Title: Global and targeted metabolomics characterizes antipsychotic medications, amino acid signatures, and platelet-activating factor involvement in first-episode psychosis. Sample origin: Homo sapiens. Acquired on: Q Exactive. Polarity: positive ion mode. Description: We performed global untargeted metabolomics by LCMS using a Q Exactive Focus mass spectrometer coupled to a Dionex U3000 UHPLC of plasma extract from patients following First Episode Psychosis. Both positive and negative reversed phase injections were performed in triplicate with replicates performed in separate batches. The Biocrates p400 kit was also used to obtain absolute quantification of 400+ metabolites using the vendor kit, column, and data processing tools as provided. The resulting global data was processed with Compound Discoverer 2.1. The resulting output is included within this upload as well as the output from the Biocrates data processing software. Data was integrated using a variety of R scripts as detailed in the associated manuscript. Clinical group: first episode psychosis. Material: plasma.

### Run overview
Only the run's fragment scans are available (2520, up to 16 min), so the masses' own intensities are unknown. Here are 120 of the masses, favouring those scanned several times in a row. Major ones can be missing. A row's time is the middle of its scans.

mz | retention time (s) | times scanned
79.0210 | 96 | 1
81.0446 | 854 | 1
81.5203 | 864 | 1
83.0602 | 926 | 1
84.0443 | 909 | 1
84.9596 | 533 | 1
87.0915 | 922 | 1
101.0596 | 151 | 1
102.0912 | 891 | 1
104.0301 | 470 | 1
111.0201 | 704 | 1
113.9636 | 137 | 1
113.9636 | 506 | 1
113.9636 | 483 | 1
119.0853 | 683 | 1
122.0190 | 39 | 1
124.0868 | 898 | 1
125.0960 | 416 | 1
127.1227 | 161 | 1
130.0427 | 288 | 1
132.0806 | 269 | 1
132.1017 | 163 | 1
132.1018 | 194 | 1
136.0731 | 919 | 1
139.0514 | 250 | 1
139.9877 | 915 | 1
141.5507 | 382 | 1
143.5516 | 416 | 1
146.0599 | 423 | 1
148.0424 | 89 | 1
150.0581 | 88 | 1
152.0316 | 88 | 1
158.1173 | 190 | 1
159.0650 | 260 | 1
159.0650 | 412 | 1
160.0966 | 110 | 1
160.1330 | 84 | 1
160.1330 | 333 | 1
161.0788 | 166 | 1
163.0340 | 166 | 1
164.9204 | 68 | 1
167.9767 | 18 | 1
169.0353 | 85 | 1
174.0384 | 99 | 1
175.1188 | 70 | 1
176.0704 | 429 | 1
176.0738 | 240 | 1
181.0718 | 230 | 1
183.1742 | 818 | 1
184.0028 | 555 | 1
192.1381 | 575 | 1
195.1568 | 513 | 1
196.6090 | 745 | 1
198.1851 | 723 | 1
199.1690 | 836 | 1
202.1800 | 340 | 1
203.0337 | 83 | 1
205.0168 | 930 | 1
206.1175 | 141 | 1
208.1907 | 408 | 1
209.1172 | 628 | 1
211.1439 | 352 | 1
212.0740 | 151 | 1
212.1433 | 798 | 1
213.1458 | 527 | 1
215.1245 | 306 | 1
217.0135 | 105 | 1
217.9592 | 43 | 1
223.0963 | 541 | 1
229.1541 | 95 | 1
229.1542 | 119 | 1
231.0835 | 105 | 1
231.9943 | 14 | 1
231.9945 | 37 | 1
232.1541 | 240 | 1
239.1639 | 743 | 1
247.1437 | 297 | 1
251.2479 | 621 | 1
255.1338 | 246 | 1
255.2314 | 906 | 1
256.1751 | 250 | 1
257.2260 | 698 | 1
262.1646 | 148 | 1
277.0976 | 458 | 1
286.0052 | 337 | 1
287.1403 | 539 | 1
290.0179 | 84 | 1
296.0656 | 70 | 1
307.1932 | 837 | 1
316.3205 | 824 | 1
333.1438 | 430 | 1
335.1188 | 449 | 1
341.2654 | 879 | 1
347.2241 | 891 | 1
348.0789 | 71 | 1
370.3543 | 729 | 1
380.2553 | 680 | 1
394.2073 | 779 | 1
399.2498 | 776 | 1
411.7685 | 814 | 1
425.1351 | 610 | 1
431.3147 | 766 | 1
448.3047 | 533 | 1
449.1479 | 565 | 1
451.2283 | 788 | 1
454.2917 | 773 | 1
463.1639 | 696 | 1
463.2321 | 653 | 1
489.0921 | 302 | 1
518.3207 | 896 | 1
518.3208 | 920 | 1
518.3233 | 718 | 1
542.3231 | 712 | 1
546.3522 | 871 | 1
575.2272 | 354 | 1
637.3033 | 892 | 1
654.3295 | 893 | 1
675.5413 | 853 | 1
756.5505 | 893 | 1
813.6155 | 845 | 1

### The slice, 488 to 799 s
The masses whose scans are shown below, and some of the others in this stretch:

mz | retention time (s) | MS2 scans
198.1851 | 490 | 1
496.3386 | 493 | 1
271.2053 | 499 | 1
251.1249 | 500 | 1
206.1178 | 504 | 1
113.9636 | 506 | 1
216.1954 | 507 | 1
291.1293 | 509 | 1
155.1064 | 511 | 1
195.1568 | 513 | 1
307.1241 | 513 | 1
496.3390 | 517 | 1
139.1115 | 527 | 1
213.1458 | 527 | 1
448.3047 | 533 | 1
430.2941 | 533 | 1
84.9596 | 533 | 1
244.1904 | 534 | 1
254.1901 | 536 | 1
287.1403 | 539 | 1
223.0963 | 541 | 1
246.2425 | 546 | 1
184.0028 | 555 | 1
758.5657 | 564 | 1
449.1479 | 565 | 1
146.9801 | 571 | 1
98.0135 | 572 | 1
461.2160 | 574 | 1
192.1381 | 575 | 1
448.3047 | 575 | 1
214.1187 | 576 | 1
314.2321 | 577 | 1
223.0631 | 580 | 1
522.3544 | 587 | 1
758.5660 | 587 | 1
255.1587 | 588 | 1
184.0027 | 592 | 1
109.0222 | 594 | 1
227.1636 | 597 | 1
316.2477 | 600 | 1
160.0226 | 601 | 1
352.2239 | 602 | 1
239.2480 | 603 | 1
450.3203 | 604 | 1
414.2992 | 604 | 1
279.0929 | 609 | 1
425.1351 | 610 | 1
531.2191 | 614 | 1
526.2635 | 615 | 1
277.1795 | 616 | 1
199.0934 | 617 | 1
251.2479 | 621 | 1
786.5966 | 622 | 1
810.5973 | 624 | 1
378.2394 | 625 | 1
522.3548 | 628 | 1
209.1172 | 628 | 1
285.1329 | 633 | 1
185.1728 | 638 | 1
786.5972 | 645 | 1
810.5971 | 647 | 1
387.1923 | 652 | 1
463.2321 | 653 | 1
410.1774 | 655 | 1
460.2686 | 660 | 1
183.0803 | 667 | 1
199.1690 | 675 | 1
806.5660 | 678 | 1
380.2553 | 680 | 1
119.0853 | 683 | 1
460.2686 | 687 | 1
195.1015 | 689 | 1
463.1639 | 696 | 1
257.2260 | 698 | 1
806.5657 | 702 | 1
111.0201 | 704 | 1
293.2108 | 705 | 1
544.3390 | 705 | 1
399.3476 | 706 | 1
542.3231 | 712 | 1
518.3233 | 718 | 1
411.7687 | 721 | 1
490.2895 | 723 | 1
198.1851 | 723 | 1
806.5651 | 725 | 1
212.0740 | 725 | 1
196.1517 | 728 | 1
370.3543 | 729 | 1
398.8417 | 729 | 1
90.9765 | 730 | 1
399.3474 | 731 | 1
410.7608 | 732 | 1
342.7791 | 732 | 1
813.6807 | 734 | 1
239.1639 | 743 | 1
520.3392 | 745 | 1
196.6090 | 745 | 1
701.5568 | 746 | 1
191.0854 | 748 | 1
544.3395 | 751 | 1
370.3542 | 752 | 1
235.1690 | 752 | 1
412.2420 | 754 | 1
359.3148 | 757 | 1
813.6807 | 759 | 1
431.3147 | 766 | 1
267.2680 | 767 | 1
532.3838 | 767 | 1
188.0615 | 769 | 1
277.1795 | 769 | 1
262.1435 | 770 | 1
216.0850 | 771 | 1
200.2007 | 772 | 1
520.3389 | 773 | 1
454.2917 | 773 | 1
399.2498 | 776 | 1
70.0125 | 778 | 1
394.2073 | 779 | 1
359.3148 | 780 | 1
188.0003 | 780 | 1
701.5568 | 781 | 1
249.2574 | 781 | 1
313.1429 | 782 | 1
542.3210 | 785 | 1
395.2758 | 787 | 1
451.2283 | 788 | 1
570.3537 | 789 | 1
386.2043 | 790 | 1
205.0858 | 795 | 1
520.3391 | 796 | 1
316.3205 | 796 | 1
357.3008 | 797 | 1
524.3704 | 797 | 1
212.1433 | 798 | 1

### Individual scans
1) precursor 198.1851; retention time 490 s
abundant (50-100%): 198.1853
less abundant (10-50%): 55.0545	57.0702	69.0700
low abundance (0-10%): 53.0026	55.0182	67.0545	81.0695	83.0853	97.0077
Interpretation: Composition C12H24NO+; not identified further.
Peak formulas, by exact mass:
- 53.0026 C3HO+
- 55.0182 C3H3O+ loss of C9H21N
- 55.0545 C4H7+ loss of C8H17NO
- 57.0702 C4H9+ loss of C8H15NO
- 67.0545 C5H7+ loss of C7H17NO
- 69.0700 C5H9+ loss of C7H15NO
- 81.0695 C6H9+ loss of C6H15NO
- 83.0853 C6H11+ loss of C6H13NO
- 198.1853 C12H24NO+ precursor

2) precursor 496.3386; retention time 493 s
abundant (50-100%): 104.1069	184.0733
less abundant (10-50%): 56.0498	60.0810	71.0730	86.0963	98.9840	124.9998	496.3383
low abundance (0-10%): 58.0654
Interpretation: Lipid: LPC 16:0 (C24H50NO7P, [M+H]+).
Peak formulas, by exact mass:
- 56.0498 C3H6N+
- 58.0654 C3H8N+
- 60.0810 C3H10N+
- 86.0963 C5H12N+
- 98.9840 H4O4P+
- 104.1069 C5H14NO+
- 124.9998 C2H6O4P+
- 184.0733 C5H15NO4P+
- 496.3383 C24H51NO7P+ precursor

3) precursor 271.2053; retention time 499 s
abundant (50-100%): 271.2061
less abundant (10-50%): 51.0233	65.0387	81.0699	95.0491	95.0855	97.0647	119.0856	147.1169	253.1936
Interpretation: Composition C19H27O+; not identified further.
Ranked candidates for C19H26O [M+H]+:
- CC12CCC3C(C=CC4=CCCCC43C)C1CCC2=O: 0.26
- not listed: 0.74
Peak formulas, by exact mass:
- 51.0233 C4H3+
- 65.0387 C5H5+
- 81.0699 C6H9+ loss of C13H18O
- 95.0491 C6H7O+ loss of C13H20
- 95.0855 C7H11+ loss of C12H16O
- 97.0647 C6H9O+ loss of C13H18
- 119.0856 C9H11+ loss of C10H16O
- 147.1169 C11H15+ loss of C8H12O
- 271.2061 C19H27O+ precursor

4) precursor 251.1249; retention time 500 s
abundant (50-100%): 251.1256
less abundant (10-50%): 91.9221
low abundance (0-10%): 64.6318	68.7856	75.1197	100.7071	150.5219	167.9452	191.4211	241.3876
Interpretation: Tentative composition C12H20NaO4+. A better scan would help confirm this.

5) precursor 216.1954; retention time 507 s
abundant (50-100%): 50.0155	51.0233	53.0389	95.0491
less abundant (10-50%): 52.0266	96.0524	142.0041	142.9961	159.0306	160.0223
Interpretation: Composition C12H26NO2+; not identified further. Another ion of the same compound would help confirm this.
Peak formulas, by exact mass:
- 50.0155 C4H2+•
- 51.0233 C4H3+
- 53.0389 C4H5+
- 95.0491 C6H7O+

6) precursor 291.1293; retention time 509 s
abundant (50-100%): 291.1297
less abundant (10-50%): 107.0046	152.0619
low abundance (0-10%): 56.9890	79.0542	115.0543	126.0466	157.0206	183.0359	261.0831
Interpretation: C20H20P, [M]+: Ethyltriphenylphosphonium or an isomer (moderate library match). CC[P+](c1ccccc1)(c1ccccc1)c1ccccc1.
Peak formulas, by exact mass:
- 107.0046 C6H4P+ loss of C14H16
- 157.0206 C10H6P+ loss of C10H14
- 183.0359 C12H8P+ loss of C8H12
- 291.1297 C20H20P+ precursor

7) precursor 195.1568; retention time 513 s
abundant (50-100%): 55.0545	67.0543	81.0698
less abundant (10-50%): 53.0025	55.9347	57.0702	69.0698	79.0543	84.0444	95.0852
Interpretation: Tentative composition C12H20NO+. What was isolated is the M+1 isotope of that ion.

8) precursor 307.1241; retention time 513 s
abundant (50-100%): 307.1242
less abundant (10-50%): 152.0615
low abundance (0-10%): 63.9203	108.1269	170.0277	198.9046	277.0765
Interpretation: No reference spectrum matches. Tentative formulas, best first: C21H20Cl+ 0.34.

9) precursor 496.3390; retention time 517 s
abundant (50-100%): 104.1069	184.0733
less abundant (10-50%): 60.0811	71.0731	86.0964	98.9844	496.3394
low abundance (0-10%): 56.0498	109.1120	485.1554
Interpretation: LPC 16:0, C24H50NO7P, [M+H]+; lysophosphatidylcholine by its class-specific fragments.
Peak formulas, by exact mass:
- 56.0498 C3H6N+
- 60.0811 C3H10N+
- 86.0964 C5H12N+
- 98.9844 H4O4P+
- 104.1069 C5H14NO+
- 184.0733 C5H15NO4P+
- 496.3394 C24H51NO7P+ precursor

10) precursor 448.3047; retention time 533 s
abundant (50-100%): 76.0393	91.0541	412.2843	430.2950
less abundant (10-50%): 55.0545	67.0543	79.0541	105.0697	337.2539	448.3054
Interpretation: Composition C26H42NO5+; not identified further. Class: Steroids and steroid derivatives.
Peak formulas, by exact mass:
- 55.0545 C4H7+
- 67.0543 C5H7+
- 76.0393 C2H6NO2+
- 79.0541 C6H7+
- 91.0541 C7H7+
- 105.0697 C8H9+
- 337.2539 C24H33O+
- 412.2843 C26H38NO3+ loss of 2 H2O
- 430.2950 C26H40NO4+ loss of H2O
- 448.3054 C26H42NO5+ precursor

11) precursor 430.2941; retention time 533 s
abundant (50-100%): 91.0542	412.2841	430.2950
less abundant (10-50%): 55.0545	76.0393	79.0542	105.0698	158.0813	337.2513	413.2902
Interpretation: Composition C26H40NO4+; not identified further. Class: Steroids and steroid derivatives.
Peak formulas, by exact mass:
- 55.0545 C4H7+
- 76.0393 C2H6NO2+
- 79.0542 C6H7+
- 91.0542 C7H7+
- 105.0698 C8H9+
- 158.0813 C7H12NO3+
- 337.2513 C24H33O+ loss of C2H7NO3
- 412.2841 C26H38NO3+ loss of H2O
- 430.2950 C26H40NO4+ precursor

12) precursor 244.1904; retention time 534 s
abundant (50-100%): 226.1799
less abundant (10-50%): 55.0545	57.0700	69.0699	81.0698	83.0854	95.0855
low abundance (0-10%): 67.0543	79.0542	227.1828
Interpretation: Ion C13H26NO3+, likely [M+H]+ of C13H25NO3; structure open.
Peak formulas, by exact mass:
- 55.0545 C4H7+ loss of C9H19NO3
- 57.0700 C4H9+ loss of C9H17NO3
- 67.0543 C5H7+ loss of C8H19NO3
- 69.0699 C5H9+ loss of C8H17NO3
- 79.0542 C6H7+
- 81.0698 C6H9+ loss of C7H17NO3
- 83.0854 C6H11+ loss of C7H15NO3
- 95.0855 C7H11+ loss of C6H15NO3
- 226.1799 C13H24NO2+ loss of H2O

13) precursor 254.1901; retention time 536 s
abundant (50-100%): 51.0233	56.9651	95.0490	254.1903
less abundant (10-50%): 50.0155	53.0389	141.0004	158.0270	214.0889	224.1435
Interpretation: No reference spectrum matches. No confident formula. Fragments with one fitting formula: 53.0389 C4H5+, 51.0233 C4H3+.

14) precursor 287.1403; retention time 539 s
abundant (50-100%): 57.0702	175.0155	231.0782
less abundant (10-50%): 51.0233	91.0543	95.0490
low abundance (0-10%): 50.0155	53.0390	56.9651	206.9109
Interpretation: Ion C14H24O4P+, likely [M+H]+ of C14H23O4P; structure open.
Ranked candidates for C14H23O4P [M+H]+:
- (2,4-ditert-butylphenyl) dihydrogen phosphate, CC(C)(C)c1ccc(OP(=O)(O)O)c(C(C)(C)C)c1: 0.33
- (3,5-ditert-butylphenyl) dihydrogen phosphate, CC(C)(C)c1cc(OP(=O)(O)O)cc(C(C)(C)C)c1: 0.05
- not listed: 0.62
Peak formulas, by exact mass:
- 51.0233 C4H3+
- 53.0390 C4H5+
- 57.0702 C4H9+
- 91.0543 C7H7+ loss of C7H17O4P
- 95.0490 C6H7O+ loss of C8H17O3P
- 175.0155 C6H8O4P+ loss of C8H16
- 231.0782 C10H16O4P+ loss of C4H8

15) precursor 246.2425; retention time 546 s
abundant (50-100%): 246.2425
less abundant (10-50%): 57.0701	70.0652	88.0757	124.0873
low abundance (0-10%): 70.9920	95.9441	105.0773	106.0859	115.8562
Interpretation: Composition C14H32NO2+; not identified further.
Peak formulas, by exact mass:
- 57.0701 C4H9+ loss of C10H23NO2
- 246.2425 C14H32NO2+ precursor

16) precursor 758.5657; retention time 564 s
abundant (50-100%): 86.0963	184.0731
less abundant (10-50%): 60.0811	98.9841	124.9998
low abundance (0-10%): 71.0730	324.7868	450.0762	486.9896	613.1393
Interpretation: Level 3: PC 34:2 | C42H80NO8P | [M+H]+.
Peak formulas, by exact mass:
- 60.0811 C3H10N+
- 86.0963 C5H12N+
- 98.9841 H4O4P+
- 124.9998 C2H6O4P+
- 184.0731 C5H15NO4P+

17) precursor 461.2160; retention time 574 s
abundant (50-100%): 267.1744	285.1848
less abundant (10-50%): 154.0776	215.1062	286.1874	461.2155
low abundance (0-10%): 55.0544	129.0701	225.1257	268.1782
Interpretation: Ion C25H33O8+, likely [M+H]+ of C25H32O8; structure open.
Peak formulas, by exact mass:
- 55.0544 C4H7+
- 129.0701 C10H9+
- 154.0776 C12H10+•
- 215.1062 C14H15O2+
- 267.1744 C19H23O+ loss of C6H10O7
- 285.1848 C19H25O2+ loss of C6H8O6
- 461.2155 C25H33O8+ precursor

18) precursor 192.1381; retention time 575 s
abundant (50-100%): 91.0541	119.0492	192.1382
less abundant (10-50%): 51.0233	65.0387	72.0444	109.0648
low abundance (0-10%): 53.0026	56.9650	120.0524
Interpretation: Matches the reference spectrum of DEET. Formula C12H17NO, ion [M+H]+, structure CCN(CC)C(=O)c1cccc(C)c1.
Peak formulas, by exact mass:
- 65.0387 C5H5+ loss of C7H13NO
- 72.0444 C3H6NO+ loss of C9H12
- 91.0541 C7H7+ loss of C5H11NO
- 109.0648 C7H9O+ loss of C5H9N
- 119.0492 C8H7O+ loss of C4H11N
- 192.1382 C12H18NO+ precursor

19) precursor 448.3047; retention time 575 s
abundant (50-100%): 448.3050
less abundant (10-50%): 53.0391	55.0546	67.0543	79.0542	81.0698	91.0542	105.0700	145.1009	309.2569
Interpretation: Composition C26H42NO5+; not identified further.
Peak formulas, by exact mass:
- 53.0391 C4H5+
- 55.0546 C4H7+
- 67.0543 C5H7+
- 79.0542 C6H7+
- 81.0698 C6H9+
- 91.0542 C7H7+
- 105.0700 C8H9+
- 145.1009 C11H13+
- 309.2569 C23H33+ loss of C3H9NO5
- 448.3050 C26H42NO5+ precursor

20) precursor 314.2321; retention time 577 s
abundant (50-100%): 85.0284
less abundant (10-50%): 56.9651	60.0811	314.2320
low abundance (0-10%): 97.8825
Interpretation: Composition C17H32NO4+; not identified further.
Peak formulas, by exact mass:
- 60.0811 C3H10N+
- 85.0284 C4H5O2+
- 314.2320 C17H32NO4+ precursor

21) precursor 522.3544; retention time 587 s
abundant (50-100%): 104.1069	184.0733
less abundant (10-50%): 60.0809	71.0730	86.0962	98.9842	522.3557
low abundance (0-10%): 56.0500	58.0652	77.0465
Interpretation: Lipid: LPC 18:1 (C26H52NO7P, [M+H]+).
Peak formulas, by exact mass:
- 56.0500 C3H6N+
- 58.0652 C3H8N+
- 60.0809 C3H10N+
- 86.0962 C5H12N+
- 98.9842 H4O4P+
- 104.1069 C5H14NO+
- 184.0733 C5H15NO4P+
- 522.3557 C26H53NO7P+ precursor

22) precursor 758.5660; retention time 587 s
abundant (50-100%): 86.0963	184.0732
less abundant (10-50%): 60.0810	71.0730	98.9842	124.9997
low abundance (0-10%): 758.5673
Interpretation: Level 3: PC 34:2 | C42H80NO8P | [M+H]+.
Peak formulas, by exact mass:
- 60.0810 C3H10N+
- 86.0963 C5H12N+
- 98.9842 H4O4P+
- 124.9997 C2H6O4P+
- 184.0732 C5H15NO4P+
- 758.5673 C42H81NO8P+ precursor

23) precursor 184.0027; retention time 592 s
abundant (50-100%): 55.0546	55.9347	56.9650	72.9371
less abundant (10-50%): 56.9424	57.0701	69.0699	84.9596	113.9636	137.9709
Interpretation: Likely inorganic or metal-containing ion.

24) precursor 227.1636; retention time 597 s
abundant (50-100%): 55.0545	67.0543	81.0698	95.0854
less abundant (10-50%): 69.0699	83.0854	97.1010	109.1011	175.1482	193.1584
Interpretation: Composition C13H23O3+; not identified further.
Peak formulas, by exact mass:
- 55.0545 C4H7+ loss of C9H16O3
- 67.0543 C5H7+ loss of C8H16O3
- 69.0699 C5H9+ loss of C8H14O3
- 81.0698 C6H9+ loss of C7H14O3
- 83.0854 C6H11+ loss of C7H12O3
- 95.0854 C7H11+ loss of C6H12O3
- 97.1010 C7H13+ loss of C6H10O3
- 109.1011 C8H13+ loss of C5H10O3

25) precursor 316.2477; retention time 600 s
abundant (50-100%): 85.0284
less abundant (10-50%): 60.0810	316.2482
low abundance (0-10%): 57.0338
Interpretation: Level 3: CAR 10:0 | C17H33NO4 | [M+H]+.
Peak formulas, by exact mass:
- 60.0810 C3H10N+
- 85.0284 C4H5O2+
- 316.2482 C17H34NO4+ precursor

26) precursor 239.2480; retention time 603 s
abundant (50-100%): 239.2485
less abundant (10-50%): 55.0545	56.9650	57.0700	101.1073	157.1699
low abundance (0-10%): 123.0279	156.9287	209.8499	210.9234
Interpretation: Composition C15H31N2+; not identified further.
Peak formulas, by exact mass:
- 55.0545 C4H7+ loss of C11H24N2
- 57.0700 C4H9+ loss of C11H22N2
- 101.1073 C5H13N2+ loss of C10H18
- 157.1699 C9H21N2+ loss of C6H10
- 239.2485 C15H31N2+ precursor

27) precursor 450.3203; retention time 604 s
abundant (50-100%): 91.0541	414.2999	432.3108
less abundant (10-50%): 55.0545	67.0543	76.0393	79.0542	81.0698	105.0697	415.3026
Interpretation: Tentative: Glycoursodeoxycholic acid (C26H43NO5, [M+H]+), CC(CCC(=O)NCC(=O)O)C1CCC2C3C(O)CC4CC(O)CCC4(C)C3CCC12C, or a close isomer. Ambiguous: glycodeoxycholic acid (CC(CCC(=O)NCC(=O)O)C1CCC2C3CCC4CC(O)CCC4(C)C3CC(O)C12C) fits too.
Peak formulas, by exact mass:
- 55.0545 C4H7+
- 67.0543 C5H7+
- 76.0393 C2H6NO2+
- 79.0542 C6H7+
- 81.0698 C6H9+
- 91.0541 C7H7+
- 105.0697 C8H9+
- 414.2999 C26H40NO3+ loss of 2 H2O
- 432.3108 C26H42NO4+ loss of H2O

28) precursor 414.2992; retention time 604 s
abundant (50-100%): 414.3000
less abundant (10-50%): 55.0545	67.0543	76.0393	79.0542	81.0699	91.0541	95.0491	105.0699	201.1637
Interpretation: Comes out with scan 27, and together they fit one molecule, C26H43NO5, as [M+H]+ there and [M+H-2H2O]+ here. That would make the ion C26H40NO3+.
Peak formulas, by exact mass:
- 55.0545 C4H7+
- 67.0543 C5H7+
- 76.0393 C2H6NO2+
- 79.0542 C6H7+
- 81.0699 C6H9+
- 91.0541 C7H7+
- 95.0491 C6H7O+
- 105.0699 C8H9+
- 201.1637 C15H21+
- 414.3000 C26H40NO3+ precursor

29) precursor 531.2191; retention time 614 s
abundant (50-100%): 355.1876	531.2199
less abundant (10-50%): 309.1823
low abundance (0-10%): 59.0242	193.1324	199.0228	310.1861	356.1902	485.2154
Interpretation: Ion C26H36NaO10+, likely [M+Na]+ of C26H36O10; structure open.
Peak formulas, by exact mass:
- 309.1823 C19H26NaO2+
- 355.1876 C20H28NaO4+ loss of C6H8O6
- 531.2199 C26H36NaO10+ precursor

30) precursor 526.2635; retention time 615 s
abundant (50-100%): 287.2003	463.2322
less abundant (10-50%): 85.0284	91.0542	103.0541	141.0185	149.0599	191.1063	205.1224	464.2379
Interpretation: Appears at about the same time as scan 29, and the two masses fit one molecule, C26H36O10, as [M+Na]+ there and [M+NH4]+ here. The ion is then C26H40NO10+.
Peak formulas, by exact mass:
- 85.0284 C4H5O2+
- 91.0542 C7H7+
- 103.0541 C8H7+
- 141.0185 C6H5O4+
- 149.0599 C9H9O2+
- 191.1063 C12H15O2+
- 205.1224 C13H17O2+
- 287.2003 C19H27O2+
- 463.2322 C25H35O8+ loss of CH5NO2

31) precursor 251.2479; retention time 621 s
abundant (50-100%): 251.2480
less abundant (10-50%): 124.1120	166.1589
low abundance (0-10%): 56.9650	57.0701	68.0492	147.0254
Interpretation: Tentative composition C16H31N2+.
Peak formulas, by exact mass:
- 57.0701 C4H9+ loss of C12H22N2
- 68.0492 C4H6N+ loss of C12H25N
- 124.1120 C8H14N+ loss of C8H17N
- 166.1589 C11H20N+ loss of C5H11N
- 251.2480 C16H31N2+ precursor

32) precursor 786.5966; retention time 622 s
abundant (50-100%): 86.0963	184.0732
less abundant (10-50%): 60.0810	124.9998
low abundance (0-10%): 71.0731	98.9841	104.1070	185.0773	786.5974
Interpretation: Fragments are those of a phosphatidylcholine. Mass fits PC 36:2, C44H84NO8P, as [M+H]+.
Peak formulas, by exact mass:
- 60.0810 C3H10N+
- 86.0963 C5H12N+
- 98.9841 H4O4P+
- 104.1070 C5H14NO+
- 124.9998 C2H6O4P+
- 184.0732 C5H15NO4P+
- 786.5974 C44H85NO8P+ precursor

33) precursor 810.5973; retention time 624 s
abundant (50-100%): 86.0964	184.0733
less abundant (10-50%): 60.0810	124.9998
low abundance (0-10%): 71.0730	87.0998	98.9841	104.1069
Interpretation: Level 3: PC 38:4 | C46H84NO8P | [M+H]+.
Peak formulas, by exact mass:
- 60.0810 C3H10N+
- 86.0964 C5H12N+
- 124.9998 C2H6O4P+
- 184.0733 C5H15NO4P+

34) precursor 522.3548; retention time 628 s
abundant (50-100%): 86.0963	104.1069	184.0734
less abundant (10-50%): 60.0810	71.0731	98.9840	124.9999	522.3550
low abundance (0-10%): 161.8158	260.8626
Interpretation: Fragments are those of a lysophosphatidylcholine. Mass fits LPC 18:1, C26H52NO7P, as [M+H]+. The chain is known only by its carbons and double bonds.
Peak formulas, by exact mass:
- 60.0810 C3H10N+
- 86.0963 C5H12N+
- 98.9840 H4O4P+
- 104.1069 C5H14NO+
- 124.9999 C2H6O4P+
- 184.0734 C5H15NO4P+
- 522.3550 C26H53NO7P+ precursor

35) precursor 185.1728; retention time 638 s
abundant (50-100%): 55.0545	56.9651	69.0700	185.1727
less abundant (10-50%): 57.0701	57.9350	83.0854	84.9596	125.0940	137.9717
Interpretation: Tentative composition C11H22NO+. What was isolated is the M+1 isotope of that ion.

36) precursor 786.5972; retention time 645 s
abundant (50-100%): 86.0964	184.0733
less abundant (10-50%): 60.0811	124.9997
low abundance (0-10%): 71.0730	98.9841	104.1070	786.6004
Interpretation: [M+H]+ of PC 36:2, C44H84NO8P (rule-based lipid annotation). Sum composition; the individual chains are not resolved.
Peak formulas, by exact mass:
- 60.0811 C3H10N+
- 86.0964 C5H12N+
- 98.9841 H4O4P+
- 124.9997 C2H6O4P+
- 184.0733 C5H15NO4P+
- 786.6004 C44H85NO8P+ precursor

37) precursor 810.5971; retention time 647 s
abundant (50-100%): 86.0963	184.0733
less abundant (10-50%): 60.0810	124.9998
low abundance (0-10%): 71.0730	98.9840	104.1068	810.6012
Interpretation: phosphatidylcholine; PC 38:4; C46H84NO8P; [M+H]+.
Peak formulas, by exact mass:
- 60.0810 C3H10N+
- 86.0963 C5H12N+
- 98.9840 H4O4P+
- 104.1068 C5H14NO+
- 124.9998 C2H6O4P+
- 184.0733 C5H15NO4P+
- 810.6012 C46H85NO8P+ precursor

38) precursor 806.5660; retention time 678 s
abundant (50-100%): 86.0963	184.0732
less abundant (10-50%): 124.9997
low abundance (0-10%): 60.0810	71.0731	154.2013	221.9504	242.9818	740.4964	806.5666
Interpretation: Fragments are those of a phosphatidylcholine. Mass fits PC 38:6, C46H80NO8P, as [M+H]+. Only the total of carbons and double bonds is known.
Peak formulas, by exact mass:
- 60.0810 C3H10N+
- 86.0963 C5H12N+
- 124.9997 C2H6O4P+
- 184.0732 C5H15NO4P+
- 806.5666 C46H81NO8P+ precursor

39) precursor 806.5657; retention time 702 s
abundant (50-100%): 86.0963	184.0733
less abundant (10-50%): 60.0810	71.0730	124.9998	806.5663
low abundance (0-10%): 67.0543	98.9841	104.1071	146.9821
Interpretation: Probably PC 38:6, C46H80NO8P, as [M+H]+.
Peak formulas, by exact mass:
- 60.0810 C3H10N+
- 86.0963 C5H12N+
- 98.9841 H4O4P+
- 104.1071 C5H14NO+
- 124.9998 C2H6O4P+
- 184.0733 C5H15NO4P+
- 806.5663 C46H81NO8P+ precursor

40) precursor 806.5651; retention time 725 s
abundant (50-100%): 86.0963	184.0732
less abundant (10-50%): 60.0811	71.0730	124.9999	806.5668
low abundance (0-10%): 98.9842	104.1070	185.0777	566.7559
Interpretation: PC 38:6, C46H80NO8P, [M+H]+; phosphatidylcholine by its class-specific fragments.
Peak formulas, by exact mass:
- 60.0811 C3H10N+
- 86.0963 C5H12N+
- 98.9842 H4O4P+
- 124.9999 C2H6O4P+
- 184.0732 C5H15NO4P+
- 806.5668 C46H81NO8P+ precursor

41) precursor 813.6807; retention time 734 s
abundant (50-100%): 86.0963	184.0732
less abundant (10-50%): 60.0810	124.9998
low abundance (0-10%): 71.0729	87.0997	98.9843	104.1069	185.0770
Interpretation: Lipid: SM 42:2;O2 (C47H93N2O6P, [M+H]+). Sum composition; the individual chains are not resolved.
Peak formulas, by exact mass:
- 60.0810 C3H10N+
- 86.0963 C5H12N+
- 98.9843 H4O4P+
- 124.9998 C2H6O4P+
- 184.0732 C5H15NO4P+

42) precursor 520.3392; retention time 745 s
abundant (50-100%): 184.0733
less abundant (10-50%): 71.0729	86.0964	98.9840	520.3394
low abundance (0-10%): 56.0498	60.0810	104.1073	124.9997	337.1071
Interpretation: Level 3: LPC 18:2 | C26H50NO7P | [M+H]+. The chain is known only by its carbons and double bonds.
Peak formulas, by exact mass:
- 56.0498 C3H6N+
- 60.0810 C3H10N+
- 86.0964 C5H12N+
- 98.9840 H4O4P+
- 104.1073 C5H14NO+
- 124.9997 C2H6O4P+
- 184.0733 C5H15NO4P+
- 520.3394 C26H51NO7P+ precursor

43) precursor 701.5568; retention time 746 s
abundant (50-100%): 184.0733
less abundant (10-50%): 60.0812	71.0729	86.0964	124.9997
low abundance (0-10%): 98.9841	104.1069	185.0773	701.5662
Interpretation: Fragments are those of a sphingomyelin. Mass fits SM 34:2;O2, C39H77N2O6P, as [M+H]+. Sum composition; the individual chains are not resolved.
Peak formulas, by exact mass:
- 60.0812 C3H10N+
- 86.0964 C5H12N+
- 98.9841 H4O4P+
- 124.9997 C2H6O4P+
- 184.0733 C5H15NO4P+
- 701.5662 C39H78N2O6P+ precursor

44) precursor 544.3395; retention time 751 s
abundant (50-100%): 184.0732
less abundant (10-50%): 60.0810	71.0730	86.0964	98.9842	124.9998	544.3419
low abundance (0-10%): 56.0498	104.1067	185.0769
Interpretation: Fragments are those of a lysophosphatidylcholine. Mass fits LPC 20:4, C28H50NO7P, as [M+H]+. Double-bond position and branching are not determined.
Peak formulas, by exact mass:
- 56.0498 C3H6N+
- 60.0810 C3H10N+
- 86.0964 C5H12N+
- 98.9842 H4O4P+
- 104.1067 C5H14NO+
- 124.9998 C2H6O4P+
- 184.0732 C5H15NO4P+
- 544.3419 C28H51NO7P+ precursor

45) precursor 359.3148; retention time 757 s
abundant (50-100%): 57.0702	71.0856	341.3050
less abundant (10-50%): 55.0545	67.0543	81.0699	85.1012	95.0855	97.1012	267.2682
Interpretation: C21H42O4, seen as [M+H]+: MG 18:0.
Peak formulas, by exact mass:
- 55.0545 C4H7+
- 57.0702 C4H9+
- 67.0543 C5H7+
- 71.0856 C5H11+
- 81.0699 C6H9+
- 85.1012 C6H13+
- 95.0855 C7H11+
- 97.1012 C7H13+
- 267.2682 C18H35O+ loss of C3H8O3
- 341.3050 C21H41O3+ loss of H2O

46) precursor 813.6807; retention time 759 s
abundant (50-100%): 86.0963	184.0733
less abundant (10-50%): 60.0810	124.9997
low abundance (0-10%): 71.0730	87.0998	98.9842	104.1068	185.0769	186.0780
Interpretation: SM 42:2;O2, C47H93N2O6P, [M+H]+; sphingomyelin by its class-specific fragments.
Peak formulas, by exact mass:
- 60.0810 C3H10N+
- 86.0963 C5H12N+
- 98.9842 H4O4P+
- 124.9997 C2H6O4P+
- 184.0733 C5H15NO4P+

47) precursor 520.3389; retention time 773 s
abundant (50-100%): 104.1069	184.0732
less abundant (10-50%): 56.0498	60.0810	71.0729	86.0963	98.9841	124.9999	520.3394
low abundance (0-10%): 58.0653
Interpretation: [M+H]+ of LPC 18:2, C26H50NO7P (rule-based lipid annotation).
Peak formulas, by exact mass:
- 56.0498 C3H6N+
- 58.0653 C3H8N+
- 60.0810 C3H10N+
- 86.0963 C5H12N+
- 98.9841 H4O4P+
- 104.1069 C5H14NO+
- 124.9999 C2H6O4P+
- 184.0732 C5H15NO4P+
- 520.3394 C26H51NO7P+ precursor

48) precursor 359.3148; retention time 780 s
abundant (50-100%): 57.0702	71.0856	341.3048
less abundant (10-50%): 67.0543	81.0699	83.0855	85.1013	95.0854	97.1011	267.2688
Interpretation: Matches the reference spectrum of MG 18:0: C21H42O4, ion [M+H]+.
Peak formulas, by exact mass:
- 57.0702 C4H9+
- 67.0543 C5H7+
- 71.0856 C5H11+
- 81.0699 C6H9+
- 83.0855 C6H11+
- 85.1013 C6H13+
- 95.0854 C7H11+
- 97.1011 C7H13+
- 267.2688 C18H35O+ loss of C3H8O3
- 341.3048 C21H41O3+ loss of H2O

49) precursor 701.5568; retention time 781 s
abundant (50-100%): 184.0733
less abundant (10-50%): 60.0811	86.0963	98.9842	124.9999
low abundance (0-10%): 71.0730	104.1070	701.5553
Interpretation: sphingomyelin; SM 34:2;O2; C39H77N2O6P; [M+H]+. Only the total of carbons and double bonds is known.
Peak formulas, by exact mass:
- 60.0811 C3H10N+
- 86.0963 C5H12N+
- 98.9842 H4O4P+
- 104.1070 C5H14NO+
- 124.9999 C2H6O4P+
- 184.0733 C5H15NO4P+
- 701.5553 C39H78N2O6P+ precursor

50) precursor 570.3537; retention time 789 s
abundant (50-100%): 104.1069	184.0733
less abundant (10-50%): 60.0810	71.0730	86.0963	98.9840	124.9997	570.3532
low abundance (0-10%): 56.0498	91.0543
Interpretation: Fragments are those of a lysophosphatidylcholine. Mass fits LPC 22:5, C30H52NO7P, as [M+H]+.
Peak formulas, by exact mass:
- 56.0498 C3H6N+
- 60.0810 C3H10N+
- 86.0963 C5H12N+
- 98.9840 H4O4P+
- 104.1069 C5H14NO+
- 124.9997 C2H6O4P+
- 184.0733 C5H15NO4P+
- 570.3532 C30H53NO7P+ precursor

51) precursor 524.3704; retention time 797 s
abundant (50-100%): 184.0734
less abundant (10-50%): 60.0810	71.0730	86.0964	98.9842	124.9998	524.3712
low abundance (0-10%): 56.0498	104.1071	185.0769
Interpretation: LPC 18:0, C26H54NO7P, [M+H]+; lysophosphatidylcholine by its class-specific fragments.
Peak formulas, by exact mass:
- 56.0498 C3H6N+
- 60.0810 C3H10N+
- 86.0964 C5H12N+
- 98.9842 H4O4P+
- 104.1071 C5H14NO+
- 124.9998 C2H6O4P+
- 184.0734 C5H15NO4P+
- 524.3712 C26H55NO7P+ precursor

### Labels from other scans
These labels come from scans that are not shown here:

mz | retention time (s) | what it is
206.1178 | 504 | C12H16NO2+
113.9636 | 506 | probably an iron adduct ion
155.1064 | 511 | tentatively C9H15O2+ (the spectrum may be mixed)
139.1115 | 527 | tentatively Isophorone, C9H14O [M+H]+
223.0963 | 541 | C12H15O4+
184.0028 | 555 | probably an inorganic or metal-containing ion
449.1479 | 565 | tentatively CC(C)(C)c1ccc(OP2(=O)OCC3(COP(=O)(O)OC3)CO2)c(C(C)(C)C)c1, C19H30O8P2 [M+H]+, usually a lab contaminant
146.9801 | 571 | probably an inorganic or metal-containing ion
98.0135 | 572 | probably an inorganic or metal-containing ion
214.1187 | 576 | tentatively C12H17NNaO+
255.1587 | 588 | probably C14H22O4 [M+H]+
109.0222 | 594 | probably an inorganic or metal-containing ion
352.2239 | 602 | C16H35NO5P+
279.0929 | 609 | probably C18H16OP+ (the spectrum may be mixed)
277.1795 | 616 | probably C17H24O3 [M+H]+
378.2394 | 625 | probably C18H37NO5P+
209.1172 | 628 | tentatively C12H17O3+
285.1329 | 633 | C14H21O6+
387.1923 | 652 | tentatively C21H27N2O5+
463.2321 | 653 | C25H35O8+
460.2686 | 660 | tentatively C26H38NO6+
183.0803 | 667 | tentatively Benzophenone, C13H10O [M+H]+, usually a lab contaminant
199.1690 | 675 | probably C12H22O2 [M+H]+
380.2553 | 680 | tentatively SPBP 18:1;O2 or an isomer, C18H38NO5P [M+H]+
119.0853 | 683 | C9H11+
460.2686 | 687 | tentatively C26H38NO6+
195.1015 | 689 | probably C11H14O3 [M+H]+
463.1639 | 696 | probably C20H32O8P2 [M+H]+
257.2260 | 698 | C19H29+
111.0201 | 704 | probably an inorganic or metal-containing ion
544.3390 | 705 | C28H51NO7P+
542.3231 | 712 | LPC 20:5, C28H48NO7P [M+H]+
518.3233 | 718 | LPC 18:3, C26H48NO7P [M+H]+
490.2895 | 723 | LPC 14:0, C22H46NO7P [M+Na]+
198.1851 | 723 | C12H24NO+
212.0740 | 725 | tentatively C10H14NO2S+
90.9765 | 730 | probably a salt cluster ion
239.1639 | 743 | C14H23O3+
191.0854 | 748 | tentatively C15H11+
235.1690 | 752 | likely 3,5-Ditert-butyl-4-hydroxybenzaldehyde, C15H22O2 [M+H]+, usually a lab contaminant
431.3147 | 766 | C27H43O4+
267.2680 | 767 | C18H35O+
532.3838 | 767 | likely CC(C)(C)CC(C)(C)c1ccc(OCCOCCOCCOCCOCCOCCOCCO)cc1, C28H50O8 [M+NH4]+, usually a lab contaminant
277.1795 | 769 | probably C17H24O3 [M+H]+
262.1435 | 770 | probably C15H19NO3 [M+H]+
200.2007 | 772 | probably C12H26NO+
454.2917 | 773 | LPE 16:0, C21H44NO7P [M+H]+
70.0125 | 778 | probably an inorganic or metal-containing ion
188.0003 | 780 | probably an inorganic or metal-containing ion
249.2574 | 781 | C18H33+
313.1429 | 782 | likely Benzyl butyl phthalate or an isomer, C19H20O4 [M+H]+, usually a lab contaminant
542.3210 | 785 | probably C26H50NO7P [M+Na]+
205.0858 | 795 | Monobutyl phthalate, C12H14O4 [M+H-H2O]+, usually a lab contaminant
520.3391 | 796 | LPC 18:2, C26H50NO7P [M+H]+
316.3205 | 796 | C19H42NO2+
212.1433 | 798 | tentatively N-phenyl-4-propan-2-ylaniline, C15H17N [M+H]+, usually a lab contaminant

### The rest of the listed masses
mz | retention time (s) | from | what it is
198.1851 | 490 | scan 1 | C12H24NO+
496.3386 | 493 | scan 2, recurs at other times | LPC 16:0, C24H50NO7P [M+H]+ (perhaps background, or a peak's tail)
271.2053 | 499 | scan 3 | C19H27O+
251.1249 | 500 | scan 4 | tentatively C12H20NaO4+
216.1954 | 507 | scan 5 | probably C12H26NO2+
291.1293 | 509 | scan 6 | tentatively Ethyltriphenylphosphonium or an isomer, C20H20P [M]+, usually a lab contaminant
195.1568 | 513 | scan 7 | perhaps an isotope peak of C12H20NO+
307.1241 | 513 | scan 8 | not assigned
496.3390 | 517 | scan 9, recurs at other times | LPC 16:0, C24H50NO7P [M+H]+ (perhaps background, or a peak's tail)
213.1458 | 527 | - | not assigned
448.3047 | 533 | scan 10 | C26H42NO5+
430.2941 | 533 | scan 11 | C26H40NO4+
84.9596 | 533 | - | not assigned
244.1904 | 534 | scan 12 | probably C13H25NO3 [M+H]+
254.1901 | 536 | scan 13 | not assigned
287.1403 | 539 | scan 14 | probably C14H23O4P [M+H]+
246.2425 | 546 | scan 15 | C14H32NO2+
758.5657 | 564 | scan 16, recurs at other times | PC 34:2, C42H80NO8P [M+H]+ (perhaps background, or a peak's tail)
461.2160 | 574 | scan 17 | probably C25H32O8 [M+H]+
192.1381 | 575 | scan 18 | putatively DEET, C12H17NO [M+H]+
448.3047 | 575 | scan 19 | C26H42NO5+
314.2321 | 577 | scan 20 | C17H32NO4+
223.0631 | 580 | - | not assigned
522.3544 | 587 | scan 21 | LPC 18:1, C26H52NO7P [M+H]+
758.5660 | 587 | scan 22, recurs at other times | PC 34:2, C42H80NO8P [M+H]+ (perhaps background, or a peak's tail)
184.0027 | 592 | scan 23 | probably an inorganic or metal-containing ion
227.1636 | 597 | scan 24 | C13H23O3+
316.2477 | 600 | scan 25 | CAR 10:0, C17H33NO4 [M+H]+
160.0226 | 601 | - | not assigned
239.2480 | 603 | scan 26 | C15H31N2+
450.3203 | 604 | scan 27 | tentatively Glycoursodeoxycholic acid or an isomer, C26H43NO5 [M+H]+
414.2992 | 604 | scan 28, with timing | probably [M+H-2H2O]+ of the molecule that gives 450.3203 (tentatively Glycoursodeoxycholic acid or an isomer)
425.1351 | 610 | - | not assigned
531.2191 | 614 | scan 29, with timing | probably [M+Na]+ of the molecule that gives 526.2635 (C26H36O10)
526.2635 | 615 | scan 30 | probably C26H36O10 [M+NH4]+
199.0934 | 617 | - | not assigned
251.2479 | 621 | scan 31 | tentatively C16H31N2+
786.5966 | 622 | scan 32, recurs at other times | PC 36:2, C44H84NO8P [M+H]+ (perhaps background, or a peak's tail)
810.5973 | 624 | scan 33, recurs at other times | PC 38:4, C46H84NO8P [M+H]+ (perhaps background, or a peak's tail)
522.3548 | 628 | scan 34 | LPC 18:1, C26H52NO7P [M+H]+
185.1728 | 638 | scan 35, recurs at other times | perhaps an isotope peak of C11H22NO+ (perhaps background, or a peak's tail)
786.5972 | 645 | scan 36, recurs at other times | PC 36:2, C44H84NO8P [M+H]+ (perhaps background, or a peak's tail)
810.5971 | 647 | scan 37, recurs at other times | PC 38:4, C46H84NO8P [M+H]+ (perhaps background, or a peak's tail)
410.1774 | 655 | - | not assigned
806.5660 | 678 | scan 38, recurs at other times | PC 38:6, C46H80NO8P [M+H]+ (perhaps background, or a peak's tail)
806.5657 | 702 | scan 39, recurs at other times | likely PC 38:6, C46H80NO8P [M+H]+ (perhaps background, or a peak's tail)
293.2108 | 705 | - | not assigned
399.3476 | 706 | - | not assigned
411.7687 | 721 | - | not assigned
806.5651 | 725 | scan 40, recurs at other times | PC 38:6, C46H80NO8P [M+H]+ (perhaps background, or a peak's tail)
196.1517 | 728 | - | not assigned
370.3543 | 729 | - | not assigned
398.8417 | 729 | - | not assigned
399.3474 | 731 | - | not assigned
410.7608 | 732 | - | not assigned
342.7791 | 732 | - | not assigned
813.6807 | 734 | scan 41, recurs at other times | SM 42:2;O2, C47H93N2O6P [M+H]+ (perhaps background, or a peak's tail)
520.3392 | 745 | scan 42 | LPC 18:2, C26H50NO7P [M+H]+
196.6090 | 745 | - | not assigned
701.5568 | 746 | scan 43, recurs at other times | SM 34:2;O2, C39H77N2O6P [M+H]+ (perhaps background, or a peak's tail)
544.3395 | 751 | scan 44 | LPC 20:4, C28H50NO7P [M+H]+
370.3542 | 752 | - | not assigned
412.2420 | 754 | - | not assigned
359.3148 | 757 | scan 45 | putatively MG 18:0, C21H42O4 [M+H]+
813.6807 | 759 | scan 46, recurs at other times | SM 42:2;O2, C47H93N2O6P [M+H]+ (perhaps background, or a peak's tail)
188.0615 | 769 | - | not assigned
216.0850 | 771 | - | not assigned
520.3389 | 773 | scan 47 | LPC 18:2, C26H50NO7P [M+H]+
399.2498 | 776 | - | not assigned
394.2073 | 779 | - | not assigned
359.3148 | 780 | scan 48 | putatively MG 18:0, C21H42O4 [M+H]+
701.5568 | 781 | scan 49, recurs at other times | SM 34:2;O2, C39H77N2O6P [M+H]+ (perhaps background, or a peak's tail)
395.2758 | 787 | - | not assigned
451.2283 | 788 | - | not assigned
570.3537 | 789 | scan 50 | LPC 22:5, C30H52NO7P [M+H]+
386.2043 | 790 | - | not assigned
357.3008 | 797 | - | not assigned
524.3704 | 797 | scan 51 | LPC 18:0, C26H54NO7P [M+H]+

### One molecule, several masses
- At 604 s, 2 masses probably come from one molecule, tentatively Glycoursodeoxycholic acid or an isomer (C26H43NO5): 450.3203 [M+H]+ and 414.2992 [M+H-2H2O]+.
- At 615 s, 2 masses probably come from one molecule, C26H36O10: 526.2635 [M+NH4]+ and 531.2191 [M+Na]+.